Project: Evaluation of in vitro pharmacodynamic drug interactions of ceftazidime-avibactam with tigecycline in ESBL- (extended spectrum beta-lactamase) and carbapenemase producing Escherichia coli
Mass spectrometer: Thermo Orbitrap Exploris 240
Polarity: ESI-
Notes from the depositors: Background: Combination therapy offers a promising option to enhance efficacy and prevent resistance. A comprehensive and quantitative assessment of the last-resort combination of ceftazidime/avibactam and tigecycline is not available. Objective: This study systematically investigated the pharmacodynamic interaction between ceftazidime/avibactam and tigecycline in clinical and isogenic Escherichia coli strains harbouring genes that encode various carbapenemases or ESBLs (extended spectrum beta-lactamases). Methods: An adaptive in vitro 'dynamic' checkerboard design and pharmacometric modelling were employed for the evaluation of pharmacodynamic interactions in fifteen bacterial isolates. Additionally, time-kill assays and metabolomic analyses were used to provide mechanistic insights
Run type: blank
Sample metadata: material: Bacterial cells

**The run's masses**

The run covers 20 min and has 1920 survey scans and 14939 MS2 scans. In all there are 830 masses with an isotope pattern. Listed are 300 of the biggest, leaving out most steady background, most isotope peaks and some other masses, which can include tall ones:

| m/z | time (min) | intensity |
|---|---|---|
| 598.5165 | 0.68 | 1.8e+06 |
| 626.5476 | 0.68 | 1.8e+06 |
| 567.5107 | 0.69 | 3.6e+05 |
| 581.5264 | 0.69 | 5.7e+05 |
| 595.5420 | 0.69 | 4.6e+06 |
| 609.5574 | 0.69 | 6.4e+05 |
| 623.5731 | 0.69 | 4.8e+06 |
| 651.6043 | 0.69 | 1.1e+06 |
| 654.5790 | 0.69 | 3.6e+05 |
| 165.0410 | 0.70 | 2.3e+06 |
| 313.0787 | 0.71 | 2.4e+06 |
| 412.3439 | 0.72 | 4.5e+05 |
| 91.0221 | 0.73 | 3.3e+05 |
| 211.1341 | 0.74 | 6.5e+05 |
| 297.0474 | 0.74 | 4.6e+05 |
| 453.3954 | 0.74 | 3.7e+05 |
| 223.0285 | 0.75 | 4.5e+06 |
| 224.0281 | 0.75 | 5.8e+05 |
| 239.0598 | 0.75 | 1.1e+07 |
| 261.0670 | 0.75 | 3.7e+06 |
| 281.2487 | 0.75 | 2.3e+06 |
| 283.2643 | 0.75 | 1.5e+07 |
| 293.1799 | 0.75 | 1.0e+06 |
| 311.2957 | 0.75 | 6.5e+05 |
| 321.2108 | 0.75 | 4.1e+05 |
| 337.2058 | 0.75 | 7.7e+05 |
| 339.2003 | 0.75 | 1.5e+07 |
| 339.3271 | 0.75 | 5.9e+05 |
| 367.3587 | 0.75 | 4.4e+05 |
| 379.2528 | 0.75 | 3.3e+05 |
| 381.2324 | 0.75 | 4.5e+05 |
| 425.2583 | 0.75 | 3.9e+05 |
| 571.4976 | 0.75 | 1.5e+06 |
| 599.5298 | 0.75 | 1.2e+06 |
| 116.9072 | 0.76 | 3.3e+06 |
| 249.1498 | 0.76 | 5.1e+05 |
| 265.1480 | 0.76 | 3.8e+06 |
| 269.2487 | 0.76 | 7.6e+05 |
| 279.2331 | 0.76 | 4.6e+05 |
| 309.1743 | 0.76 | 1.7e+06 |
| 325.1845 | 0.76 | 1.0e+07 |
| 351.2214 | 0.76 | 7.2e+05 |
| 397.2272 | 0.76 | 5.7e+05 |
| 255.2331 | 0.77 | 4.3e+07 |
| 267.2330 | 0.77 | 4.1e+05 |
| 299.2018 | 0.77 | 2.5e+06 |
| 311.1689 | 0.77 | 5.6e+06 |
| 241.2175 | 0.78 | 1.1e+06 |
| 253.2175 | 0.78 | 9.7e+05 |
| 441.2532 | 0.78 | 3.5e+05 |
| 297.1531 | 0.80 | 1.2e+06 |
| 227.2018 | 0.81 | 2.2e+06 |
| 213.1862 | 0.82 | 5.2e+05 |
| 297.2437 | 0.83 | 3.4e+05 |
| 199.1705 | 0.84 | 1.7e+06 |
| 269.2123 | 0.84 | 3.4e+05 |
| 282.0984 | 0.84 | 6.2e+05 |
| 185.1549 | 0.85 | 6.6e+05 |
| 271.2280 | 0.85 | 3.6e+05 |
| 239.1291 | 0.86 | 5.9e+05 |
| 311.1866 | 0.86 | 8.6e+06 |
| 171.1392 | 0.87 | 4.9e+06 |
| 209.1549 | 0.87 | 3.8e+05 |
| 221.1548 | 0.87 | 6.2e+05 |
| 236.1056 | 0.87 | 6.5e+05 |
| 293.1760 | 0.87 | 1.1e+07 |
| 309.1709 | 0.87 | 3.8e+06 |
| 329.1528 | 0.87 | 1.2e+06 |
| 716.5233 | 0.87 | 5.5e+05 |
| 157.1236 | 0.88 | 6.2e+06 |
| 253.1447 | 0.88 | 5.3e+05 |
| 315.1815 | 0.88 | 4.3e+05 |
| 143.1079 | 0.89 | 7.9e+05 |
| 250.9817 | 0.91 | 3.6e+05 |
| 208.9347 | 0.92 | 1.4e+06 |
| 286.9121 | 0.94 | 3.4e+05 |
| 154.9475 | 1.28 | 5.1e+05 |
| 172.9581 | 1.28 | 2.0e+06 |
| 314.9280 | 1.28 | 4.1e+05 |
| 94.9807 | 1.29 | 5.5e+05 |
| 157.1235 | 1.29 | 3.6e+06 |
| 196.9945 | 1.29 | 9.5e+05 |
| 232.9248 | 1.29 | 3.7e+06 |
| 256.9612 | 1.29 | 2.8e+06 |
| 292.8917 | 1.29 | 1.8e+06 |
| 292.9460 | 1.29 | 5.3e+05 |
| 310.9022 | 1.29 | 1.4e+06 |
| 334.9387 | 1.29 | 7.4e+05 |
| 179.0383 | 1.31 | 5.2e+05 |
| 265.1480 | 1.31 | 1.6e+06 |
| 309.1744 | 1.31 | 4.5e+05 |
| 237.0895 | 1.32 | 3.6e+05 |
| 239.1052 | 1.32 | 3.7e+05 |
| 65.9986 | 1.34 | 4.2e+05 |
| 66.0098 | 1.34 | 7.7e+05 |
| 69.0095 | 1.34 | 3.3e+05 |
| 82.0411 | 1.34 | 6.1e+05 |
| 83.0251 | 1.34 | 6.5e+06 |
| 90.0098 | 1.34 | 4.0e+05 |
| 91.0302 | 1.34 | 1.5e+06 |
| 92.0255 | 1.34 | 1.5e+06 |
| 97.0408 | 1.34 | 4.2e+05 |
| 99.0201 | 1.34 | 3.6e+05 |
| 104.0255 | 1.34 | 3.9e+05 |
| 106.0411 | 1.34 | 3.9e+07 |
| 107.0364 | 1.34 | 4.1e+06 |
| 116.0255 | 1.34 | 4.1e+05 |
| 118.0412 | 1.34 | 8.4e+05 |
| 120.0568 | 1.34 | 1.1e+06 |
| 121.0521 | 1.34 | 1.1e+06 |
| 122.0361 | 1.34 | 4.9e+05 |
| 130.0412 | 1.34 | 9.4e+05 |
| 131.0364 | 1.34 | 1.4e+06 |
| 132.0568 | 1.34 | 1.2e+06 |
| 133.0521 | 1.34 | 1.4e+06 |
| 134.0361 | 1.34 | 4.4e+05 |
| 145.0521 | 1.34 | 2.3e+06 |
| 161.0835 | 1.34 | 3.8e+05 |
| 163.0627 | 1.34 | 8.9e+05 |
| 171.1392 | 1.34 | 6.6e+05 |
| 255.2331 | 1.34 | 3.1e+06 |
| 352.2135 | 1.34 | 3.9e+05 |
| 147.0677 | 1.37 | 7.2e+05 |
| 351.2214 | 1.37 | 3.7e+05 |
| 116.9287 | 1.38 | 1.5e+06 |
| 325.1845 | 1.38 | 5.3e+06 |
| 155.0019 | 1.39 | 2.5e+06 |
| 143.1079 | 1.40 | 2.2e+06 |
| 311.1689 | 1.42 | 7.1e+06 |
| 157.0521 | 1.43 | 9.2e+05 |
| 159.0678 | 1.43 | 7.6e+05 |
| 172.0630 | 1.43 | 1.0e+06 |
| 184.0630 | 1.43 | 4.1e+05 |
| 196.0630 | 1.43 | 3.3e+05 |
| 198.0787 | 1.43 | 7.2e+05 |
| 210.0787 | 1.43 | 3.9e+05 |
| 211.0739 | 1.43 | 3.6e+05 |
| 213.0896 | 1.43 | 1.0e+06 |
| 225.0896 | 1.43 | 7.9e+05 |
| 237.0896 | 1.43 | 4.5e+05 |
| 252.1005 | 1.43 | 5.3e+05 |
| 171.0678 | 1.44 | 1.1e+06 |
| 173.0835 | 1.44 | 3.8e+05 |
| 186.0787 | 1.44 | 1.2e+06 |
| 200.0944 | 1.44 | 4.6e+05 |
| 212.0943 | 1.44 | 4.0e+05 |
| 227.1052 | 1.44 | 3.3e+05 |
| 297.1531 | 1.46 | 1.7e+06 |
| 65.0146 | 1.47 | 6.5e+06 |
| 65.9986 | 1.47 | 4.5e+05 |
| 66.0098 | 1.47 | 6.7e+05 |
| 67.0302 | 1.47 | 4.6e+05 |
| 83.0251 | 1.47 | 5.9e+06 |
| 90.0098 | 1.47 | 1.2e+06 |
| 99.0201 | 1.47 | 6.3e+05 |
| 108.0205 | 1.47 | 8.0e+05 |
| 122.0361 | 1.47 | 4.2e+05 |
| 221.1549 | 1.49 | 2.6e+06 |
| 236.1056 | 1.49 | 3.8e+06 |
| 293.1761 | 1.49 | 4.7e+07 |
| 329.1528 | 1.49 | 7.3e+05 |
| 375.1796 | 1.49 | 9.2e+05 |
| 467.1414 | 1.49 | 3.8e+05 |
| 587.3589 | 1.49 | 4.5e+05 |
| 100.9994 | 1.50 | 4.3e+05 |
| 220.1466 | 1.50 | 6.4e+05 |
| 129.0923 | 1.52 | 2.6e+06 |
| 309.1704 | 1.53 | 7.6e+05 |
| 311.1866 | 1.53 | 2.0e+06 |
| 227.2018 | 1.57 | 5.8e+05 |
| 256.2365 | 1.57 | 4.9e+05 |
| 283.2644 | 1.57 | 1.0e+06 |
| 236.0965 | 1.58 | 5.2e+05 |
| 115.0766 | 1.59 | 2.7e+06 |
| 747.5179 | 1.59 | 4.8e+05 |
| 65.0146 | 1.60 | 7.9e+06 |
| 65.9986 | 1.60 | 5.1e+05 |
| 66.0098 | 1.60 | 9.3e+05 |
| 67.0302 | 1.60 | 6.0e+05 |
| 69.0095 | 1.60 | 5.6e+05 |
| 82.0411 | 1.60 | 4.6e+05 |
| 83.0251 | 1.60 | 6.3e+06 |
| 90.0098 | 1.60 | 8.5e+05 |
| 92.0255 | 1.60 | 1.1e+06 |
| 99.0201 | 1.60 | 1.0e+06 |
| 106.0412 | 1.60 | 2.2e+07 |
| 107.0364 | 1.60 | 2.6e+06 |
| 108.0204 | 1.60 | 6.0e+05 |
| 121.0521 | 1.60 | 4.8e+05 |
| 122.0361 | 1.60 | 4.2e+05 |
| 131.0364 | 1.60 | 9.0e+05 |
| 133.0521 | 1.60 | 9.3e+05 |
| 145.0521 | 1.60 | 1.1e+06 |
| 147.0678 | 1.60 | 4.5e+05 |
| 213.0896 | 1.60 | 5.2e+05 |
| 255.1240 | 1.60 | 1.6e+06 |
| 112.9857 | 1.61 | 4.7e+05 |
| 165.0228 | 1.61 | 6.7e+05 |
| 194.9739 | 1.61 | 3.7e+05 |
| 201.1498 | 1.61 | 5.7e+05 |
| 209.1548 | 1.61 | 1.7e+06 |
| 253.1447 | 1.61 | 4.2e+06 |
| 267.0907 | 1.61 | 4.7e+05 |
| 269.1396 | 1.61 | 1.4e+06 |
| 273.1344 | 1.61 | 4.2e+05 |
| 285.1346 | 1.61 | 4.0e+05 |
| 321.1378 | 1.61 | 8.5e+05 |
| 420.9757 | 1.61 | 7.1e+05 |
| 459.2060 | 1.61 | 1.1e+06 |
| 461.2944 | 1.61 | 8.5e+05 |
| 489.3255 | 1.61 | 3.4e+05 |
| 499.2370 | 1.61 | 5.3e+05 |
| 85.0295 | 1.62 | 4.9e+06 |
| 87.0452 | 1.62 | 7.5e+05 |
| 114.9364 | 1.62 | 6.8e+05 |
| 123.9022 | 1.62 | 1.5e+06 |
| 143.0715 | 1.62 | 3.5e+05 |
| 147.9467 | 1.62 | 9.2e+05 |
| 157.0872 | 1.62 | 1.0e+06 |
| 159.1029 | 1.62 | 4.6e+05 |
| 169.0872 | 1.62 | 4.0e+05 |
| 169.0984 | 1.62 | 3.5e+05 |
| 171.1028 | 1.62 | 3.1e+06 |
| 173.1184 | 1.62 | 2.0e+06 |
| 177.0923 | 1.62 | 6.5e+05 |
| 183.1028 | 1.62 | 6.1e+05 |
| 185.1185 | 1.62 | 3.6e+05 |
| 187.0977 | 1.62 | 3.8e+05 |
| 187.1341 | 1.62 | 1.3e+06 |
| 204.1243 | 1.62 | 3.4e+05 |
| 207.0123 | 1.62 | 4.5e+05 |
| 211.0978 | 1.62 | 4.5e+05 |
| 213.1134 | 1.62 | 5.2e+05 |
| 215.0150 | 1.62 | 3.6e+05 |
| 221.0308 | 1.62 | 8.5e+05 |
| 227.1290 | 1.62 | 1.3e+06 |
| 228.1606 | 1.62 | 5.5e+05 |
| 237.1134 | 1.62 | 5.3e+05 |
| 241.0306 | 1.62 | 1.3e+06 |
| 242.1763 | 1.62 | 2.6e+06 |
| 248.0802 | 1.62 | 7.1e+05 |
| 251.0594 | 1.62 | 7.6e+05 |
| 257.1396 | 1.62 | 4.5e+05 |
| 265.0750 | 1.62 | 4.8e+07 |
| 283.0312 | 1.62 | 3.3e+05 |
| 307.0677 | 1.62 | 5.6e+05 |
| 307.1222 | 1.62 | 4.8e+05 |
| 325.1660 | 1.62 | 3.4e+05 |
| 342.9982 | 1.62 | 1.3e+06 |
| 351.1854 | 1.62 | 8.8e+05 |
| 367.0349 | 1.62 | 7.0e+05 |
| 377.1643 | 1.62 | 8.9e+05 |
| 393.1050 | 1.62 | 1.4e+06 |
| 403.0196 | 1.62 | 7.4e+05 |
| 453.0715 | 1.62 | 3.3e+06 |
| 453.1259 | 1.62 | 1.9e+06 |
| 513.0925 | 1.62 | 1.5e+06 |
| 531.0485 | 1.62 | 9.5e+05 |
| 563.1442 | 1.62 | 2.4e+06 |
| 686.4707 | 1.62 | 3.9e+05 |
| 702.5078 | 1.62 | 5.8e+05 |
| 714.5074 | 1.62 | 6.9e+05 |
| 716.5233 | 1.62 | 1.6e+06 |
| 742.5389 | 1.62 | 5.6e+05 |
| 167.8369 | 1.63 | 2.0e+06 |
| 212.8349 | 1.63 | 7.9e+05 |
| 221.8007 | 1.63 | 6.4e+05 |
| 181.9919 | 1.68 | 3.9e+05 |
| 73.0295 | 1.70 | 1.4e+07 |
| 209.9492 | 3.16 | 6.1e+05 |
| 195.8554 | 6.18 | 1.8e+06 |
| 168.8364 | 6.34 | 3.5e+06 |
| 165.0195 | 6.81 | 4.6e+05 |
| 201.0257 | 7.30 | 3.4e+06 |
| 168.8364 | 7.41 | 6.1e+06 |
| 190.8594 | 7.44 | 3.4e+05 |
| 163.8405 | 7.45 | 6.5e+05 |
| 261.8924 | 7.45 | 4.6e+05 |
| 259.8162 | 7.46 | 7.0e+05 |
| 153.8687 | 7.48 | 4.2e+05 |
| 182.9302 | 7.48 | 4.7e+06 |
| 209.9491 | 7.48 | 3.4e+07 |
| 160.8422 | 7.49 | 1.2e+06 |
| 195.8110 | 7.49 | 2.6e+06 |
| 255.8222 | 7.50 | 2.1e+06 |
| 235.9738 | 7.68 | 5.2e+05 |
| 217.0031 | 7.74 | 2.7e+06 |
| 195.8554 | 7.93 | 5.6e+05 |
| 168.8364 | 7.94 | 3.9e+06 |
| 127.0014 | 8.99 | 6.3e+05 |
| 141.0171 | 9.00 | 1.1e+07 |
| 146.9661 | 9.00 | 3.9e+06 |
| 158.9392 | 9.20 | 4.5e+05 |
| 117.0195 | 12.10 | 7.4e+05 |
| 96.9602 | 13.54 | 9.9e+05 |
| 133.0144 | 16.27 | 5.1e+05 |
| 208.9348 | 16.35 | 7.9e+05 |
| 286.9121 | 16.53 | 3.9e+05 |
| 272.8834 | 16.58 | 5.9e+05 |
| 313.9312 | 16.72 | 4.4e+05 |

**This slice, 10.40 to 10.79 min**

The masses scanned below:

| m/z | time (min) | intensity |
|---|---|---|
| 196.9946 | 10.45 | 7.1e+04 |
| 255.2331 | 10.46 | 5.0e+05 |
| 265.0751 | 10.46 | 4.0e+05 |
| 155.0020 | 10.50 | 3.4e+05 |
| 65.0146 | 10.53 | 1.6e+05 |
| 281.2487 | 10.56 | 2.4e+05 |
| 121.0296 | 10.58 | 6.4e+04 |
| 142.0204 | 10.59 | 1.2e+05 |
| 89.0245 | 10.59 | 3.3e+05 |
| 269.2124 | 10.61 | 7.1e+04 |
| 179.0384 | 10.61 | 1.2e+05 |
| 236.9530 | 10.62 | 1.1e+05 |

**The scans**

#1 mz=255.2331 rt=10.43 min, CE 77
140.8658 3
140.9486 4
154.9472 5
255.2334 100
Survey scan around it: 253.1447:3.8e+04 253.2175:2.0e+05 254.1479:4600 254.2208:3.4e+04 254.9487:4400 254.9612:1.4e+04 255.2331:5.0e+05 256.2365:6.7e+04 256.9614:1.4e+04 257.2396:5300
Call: Composition C16H31O2-; not identified further. A better scan would help confirm this.

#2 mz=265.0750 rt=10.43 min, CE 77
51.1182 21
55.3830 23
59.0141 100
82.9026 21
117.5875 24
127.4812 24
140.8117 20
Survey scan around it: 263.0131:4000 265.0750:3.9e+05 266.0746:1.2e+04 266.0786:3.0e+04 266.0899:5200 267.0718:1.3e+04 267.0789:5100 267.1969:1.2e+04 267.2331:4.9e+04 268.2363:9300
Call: Best ion formula, uncertain: C10H17O6S-. A better scan would help confirm this. Some main peaks are unassigned, so the spectrum may be mixed.

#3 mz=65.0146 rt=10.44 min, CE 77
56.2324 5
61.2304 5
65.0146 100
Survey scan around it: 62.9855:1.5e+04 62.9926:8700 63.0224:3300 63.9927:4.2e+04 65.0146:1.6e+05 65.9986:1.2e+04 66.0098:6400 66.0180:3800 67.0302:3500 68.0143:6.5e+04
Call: Best ion formula, uncertain: C3HN2-. A better scan would help confirm this.

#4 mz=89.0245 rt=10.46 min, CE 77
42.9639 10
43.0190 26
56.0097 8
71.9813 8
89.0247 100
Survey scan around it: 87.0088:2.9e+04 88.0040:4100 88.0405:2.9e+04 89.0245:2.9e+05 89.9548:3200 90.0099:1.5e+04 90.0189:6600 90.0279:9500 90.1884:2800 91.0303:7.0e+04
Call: Best ion formula, uncertain: C3H5O3-.
Fragment ions: 89.0247 C3H5O3- precursor; 43.0190 C2H3O- (loss of CH2O2)

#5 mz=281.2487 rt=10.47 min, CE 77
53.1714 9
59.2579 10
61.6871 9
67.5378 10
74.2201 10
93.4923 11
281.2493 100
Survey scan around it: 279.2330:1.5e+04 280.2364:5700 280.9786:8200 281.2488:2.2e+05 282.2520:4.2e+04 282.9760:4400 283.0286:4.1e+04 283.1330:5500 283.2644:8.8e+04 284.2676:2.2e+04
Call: Composition C18H33O2-; not identified further. A better scan would help confirm this.

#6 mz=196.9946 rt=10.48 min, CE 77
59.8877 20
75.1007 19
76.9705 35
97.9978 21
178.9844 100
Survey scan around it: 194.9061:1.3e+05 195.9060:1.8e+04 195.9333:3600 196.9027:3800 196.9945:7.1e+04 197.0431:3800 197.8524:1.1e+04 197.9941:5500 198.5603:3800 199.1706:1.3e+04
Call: Best ion formula, uncertain: C5H9O4S2-.
Fragment ions: 178.9844 C5H7O3S2- (loss of H2O); 76.9705 CHO2S-
Ranked candidates for C4H8O2S2 [M+HCOO]-: 1,2-dithiane-4,5-diol, OC1CSSCC1O (25%); 1,4-Dithiane-2,5-diol, OC1CSC(O)CS1 (3%); none of these (72%)

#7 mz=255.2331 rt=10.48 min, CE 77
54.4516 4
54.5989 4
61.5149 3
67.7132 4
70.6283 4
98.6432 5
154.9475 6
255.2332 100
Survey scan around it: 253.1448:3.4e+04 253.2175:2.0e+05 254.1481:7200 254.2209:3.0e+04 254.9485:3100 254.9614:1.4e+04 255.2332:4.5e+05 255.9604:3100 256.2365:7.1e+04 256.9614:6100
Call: Composition C16H31O2-; not identified further. A better scan would help confirm this.

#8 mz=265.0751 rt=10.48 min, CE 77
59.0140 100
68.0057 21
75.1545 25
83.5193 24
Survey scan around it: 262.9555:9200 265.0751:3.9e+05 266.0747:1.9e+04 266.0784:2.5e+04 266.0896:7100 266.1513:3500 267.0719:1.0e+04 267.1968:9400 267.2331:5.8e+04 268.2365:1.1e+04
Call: Best ion formula, uncertain: C10H17O6S-. A better scan would help confirm this.
Fragment ions: 59.0140 C2H3O2-

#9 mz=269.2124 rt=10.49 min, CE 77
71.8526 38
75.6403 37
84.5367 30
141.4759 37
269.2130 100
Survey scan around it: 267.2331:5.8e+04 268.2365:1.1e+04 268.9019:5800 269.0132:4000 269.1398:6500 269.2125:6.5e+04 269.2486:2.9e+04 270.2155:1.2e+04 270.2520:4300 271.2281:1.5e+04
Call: Composition C16H29O3-; not identified further. Possibly formed in the source. Some main peaks are unassigned, so the spectrum may be mixed.

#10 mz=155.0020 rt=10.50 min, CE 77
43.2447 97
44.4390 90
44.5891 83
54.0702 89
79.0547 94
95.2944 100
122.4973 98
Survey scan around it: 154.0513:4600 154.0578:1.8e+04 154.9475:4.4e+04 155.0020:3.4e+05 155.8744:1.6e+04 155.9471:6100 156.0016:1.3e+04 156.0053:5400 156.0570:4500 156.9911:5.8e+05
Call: Best ion formula, uncertain: C3H7O5S-. A better scan would help confirm this. Some main peaks are unassigned, so the spectrum may be mixed.

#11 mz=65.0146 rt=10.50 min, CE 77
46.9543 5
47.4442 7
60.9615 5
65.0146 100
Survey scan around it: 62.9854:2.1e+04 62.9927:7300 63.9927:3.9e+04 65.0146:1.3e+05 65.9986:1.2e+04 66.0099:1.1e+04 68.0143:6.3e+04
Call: Best ion formula, uncertain: C3HN2-. A better scan would help confirm this.

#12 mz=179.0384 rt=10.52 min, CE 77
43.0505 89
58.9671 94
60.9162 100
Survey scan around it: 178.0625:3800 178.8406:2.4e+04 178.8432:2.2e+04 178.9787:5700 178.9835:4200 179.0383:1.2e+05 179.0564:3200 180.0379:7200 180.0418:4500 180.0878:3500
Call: Best ion formula, uncertain: C6H11O4S-. A better scan would help confirm this. Some main peaks are unassigned, so the spectrum may be mixed.

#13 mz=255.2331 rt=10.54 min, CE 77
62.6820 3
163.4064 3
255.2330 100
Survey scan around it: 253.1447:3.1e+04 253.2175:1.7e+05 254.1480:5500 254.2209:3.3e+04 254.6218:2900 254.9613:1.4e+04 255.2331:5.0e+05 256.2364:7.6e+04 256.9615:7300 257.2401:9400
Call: Best ion formula, uncertain: C16H31O2-. A better scan would help confirm this.

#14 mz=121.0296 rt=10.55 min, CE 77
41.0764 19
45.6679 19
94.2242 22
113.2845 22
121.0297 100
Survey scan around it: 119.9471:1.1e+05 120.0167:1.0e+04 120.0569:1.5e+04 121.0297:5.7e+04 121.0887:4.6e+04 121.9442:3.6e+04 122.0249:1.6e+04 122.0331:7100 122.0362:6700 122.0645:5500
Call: Composition C7H5O2-; not identified further. Possibly formed in the source. The spectrum may be mixed.

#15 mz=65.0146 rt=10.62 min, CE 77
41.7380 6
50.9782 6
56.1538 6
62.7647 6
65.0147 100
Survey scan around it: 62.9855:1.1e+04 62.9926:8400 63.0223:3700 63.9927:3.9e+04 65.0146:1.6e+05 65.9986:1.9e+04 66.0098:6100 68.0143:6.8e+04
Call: Composition C3HN2-; not identified further. A better scan would help confirm this.

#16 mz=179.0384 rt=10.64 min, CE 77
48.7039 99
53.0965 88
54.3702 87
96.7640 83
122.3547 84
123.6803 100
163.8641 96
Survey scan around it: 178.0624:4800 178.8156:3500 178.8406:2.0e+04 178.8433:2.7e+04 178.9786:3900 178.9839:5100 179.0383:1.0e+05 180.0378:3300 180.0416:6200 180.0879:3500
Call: Best ion formula, uncertain: C6H11O4S-. A better scan would help confirm this. Some main peaks are unassigned, so the spectrum may be mixed.

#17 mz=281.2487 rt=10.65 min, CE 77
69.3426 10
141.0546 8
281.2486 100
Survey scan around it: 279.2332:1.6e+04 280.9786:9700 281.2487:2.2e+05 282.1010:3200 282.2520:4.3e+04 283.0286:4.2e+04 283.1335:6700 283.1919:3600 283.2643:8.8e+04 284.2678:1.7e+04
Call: Composition C18H33O2-; not identified further. A better scan would help confirm this.

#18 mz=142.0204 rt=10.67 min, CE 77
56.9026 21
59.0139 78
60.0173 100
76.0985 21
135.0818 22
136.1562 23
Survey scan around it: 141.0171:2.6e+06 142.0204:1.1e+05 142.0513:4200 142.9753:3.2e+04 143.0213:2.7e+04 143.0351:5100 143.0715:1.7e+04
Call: Not annotated.

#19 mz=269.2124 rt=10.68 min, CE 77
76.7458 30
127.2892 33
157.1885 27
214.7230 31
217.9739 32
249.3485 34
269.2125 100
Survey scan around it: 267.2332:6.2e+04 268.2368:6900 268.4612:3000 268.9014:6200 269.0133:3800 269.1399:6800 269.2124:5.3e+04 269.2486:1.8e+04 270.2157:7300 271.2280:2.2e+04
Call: Composition C16H29O3-; not identified further. Possibly formed in the source. Some main peaks are unassigned, so the spectrum may be mixed.

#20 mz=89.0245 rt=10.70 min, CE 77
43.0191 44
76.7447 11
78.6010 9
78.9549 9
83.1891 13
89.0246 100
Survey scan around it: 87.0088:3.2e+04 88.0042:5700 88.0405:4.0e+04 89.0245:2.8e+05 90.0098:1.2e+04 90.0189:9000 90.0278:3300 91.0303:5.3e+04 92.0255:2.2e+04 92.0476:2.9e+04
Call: Composition C3H5O3-; not identified further. A better scan would help confirm this.
Fragment ions: 89.0246 C3H5O3- precursor; 43.0191 C2H3O- (loss of CH2O2)

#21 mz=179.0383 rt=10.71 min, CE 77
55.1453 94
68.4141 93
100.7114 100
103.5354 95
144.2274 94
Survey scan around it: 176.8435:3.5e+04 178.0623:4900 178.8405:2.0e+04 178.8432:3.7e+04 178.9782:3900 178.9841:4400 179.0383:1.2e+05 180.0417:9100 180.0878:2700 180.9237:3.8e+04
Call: Best ion formula, uncertain: C6H11O4S-. A better scan would help confirm this. Some main peaks are unassigned, so the spectrum may be mixed.

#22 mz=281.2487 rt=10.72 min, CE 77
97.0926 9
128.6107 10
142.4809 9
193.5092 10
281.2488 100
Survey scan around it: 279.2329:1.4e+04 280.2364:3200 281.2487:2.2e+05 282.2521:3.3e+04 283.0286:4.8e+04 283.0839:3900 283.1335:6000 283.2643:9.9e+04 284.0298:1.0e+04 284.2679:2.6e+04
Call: Composition C18H33O2-; not identified further. A better scan would help confirm this.

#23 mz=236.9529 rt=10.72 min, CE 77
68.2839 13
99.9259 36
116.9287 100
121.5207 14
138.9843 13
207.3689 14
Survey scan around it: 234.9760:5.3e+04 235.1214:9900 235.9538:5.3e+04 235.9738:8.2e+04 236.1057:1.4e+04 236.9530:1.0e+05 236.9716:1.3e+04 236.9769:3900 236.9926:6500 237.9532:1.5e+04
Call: Reads as inorganic or metal-containing ion.

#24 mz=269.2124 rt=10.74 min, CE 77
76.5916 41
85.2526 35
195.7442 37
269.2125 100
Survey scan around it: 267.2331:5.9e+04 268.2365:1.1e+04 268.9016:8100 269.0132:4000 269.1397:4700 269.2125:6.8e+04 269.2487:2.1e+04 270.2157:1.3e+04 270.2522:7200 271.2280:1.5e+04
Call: Composition C16H29O3-; not identified further. Possibly formed in the source. Some main peaks are unassigned, so the spectrum may be mixed.

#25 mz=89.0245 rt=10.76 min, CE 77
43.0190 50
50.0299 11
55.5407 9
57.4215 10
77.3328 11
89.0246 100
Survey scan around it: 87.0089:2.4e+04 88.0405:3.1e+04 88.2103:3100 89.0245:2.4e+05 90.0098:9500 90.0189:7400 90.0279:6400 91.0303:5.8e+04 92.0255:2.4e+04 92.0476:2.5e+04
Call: Composition C3H5O3-; not identified further. A better scan would help confirm this.
Fragment ions: 89.0246 C3H5O3- precursor; 43.0190 C2H3O- (loss of CH2O2)

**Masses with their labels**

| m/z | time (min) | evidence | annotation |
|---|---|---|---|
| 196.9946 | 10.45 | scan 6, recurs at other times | tentatively C5H9O4S2- (perhaps background, or a peak's tail) |
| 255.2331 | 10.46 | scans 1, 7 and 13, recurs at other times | probably C16H31O2- (perhaps background, or a peak's tail) |
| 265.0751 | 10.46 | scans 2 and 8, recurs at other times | tentatively C10H17O6S- (the spectrum may be mixed) (perhaps background, or a peak's tail) |
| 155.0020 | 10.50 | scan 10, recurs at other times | tentatively C3H7O5S- (the spectrum may be mixed) (perhaps background, or a peak's tail) |
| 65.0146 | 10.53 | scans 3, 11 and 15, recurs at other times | tentatively C3HN2- (perhaps background, or a peak's tail) |
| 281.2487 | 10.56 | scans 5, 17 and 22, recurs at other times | probably C18H33O2- (perhaps background, or a peak's tail) |
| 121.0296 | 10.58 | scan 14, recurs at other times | probably C7H5O2- (the spectrum may be mixed) (perhaps background, or a peak's tail) |
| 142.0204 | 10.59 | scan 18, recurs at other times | unknown (perhaps background, or a peak's tail) |
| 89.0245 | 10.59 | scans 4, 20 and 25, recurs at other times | tentatively C3H5O3- (perhaps background, or a peak's tail) |
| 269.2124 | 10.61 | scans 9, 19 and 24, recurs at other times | probably C16H29O3- (the spectrum may be mixed) (perhaps background, or a peak's tail) |
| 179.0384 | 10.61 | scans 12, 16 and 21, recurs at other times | tentatively C6H11O4S- (the spectrum may be mixed) (perhaps background, or a peak's tail) |
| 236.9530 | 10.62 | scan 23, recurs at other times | probably an inorganic or metal-containing ion (perhaps background, or a peak's tail) |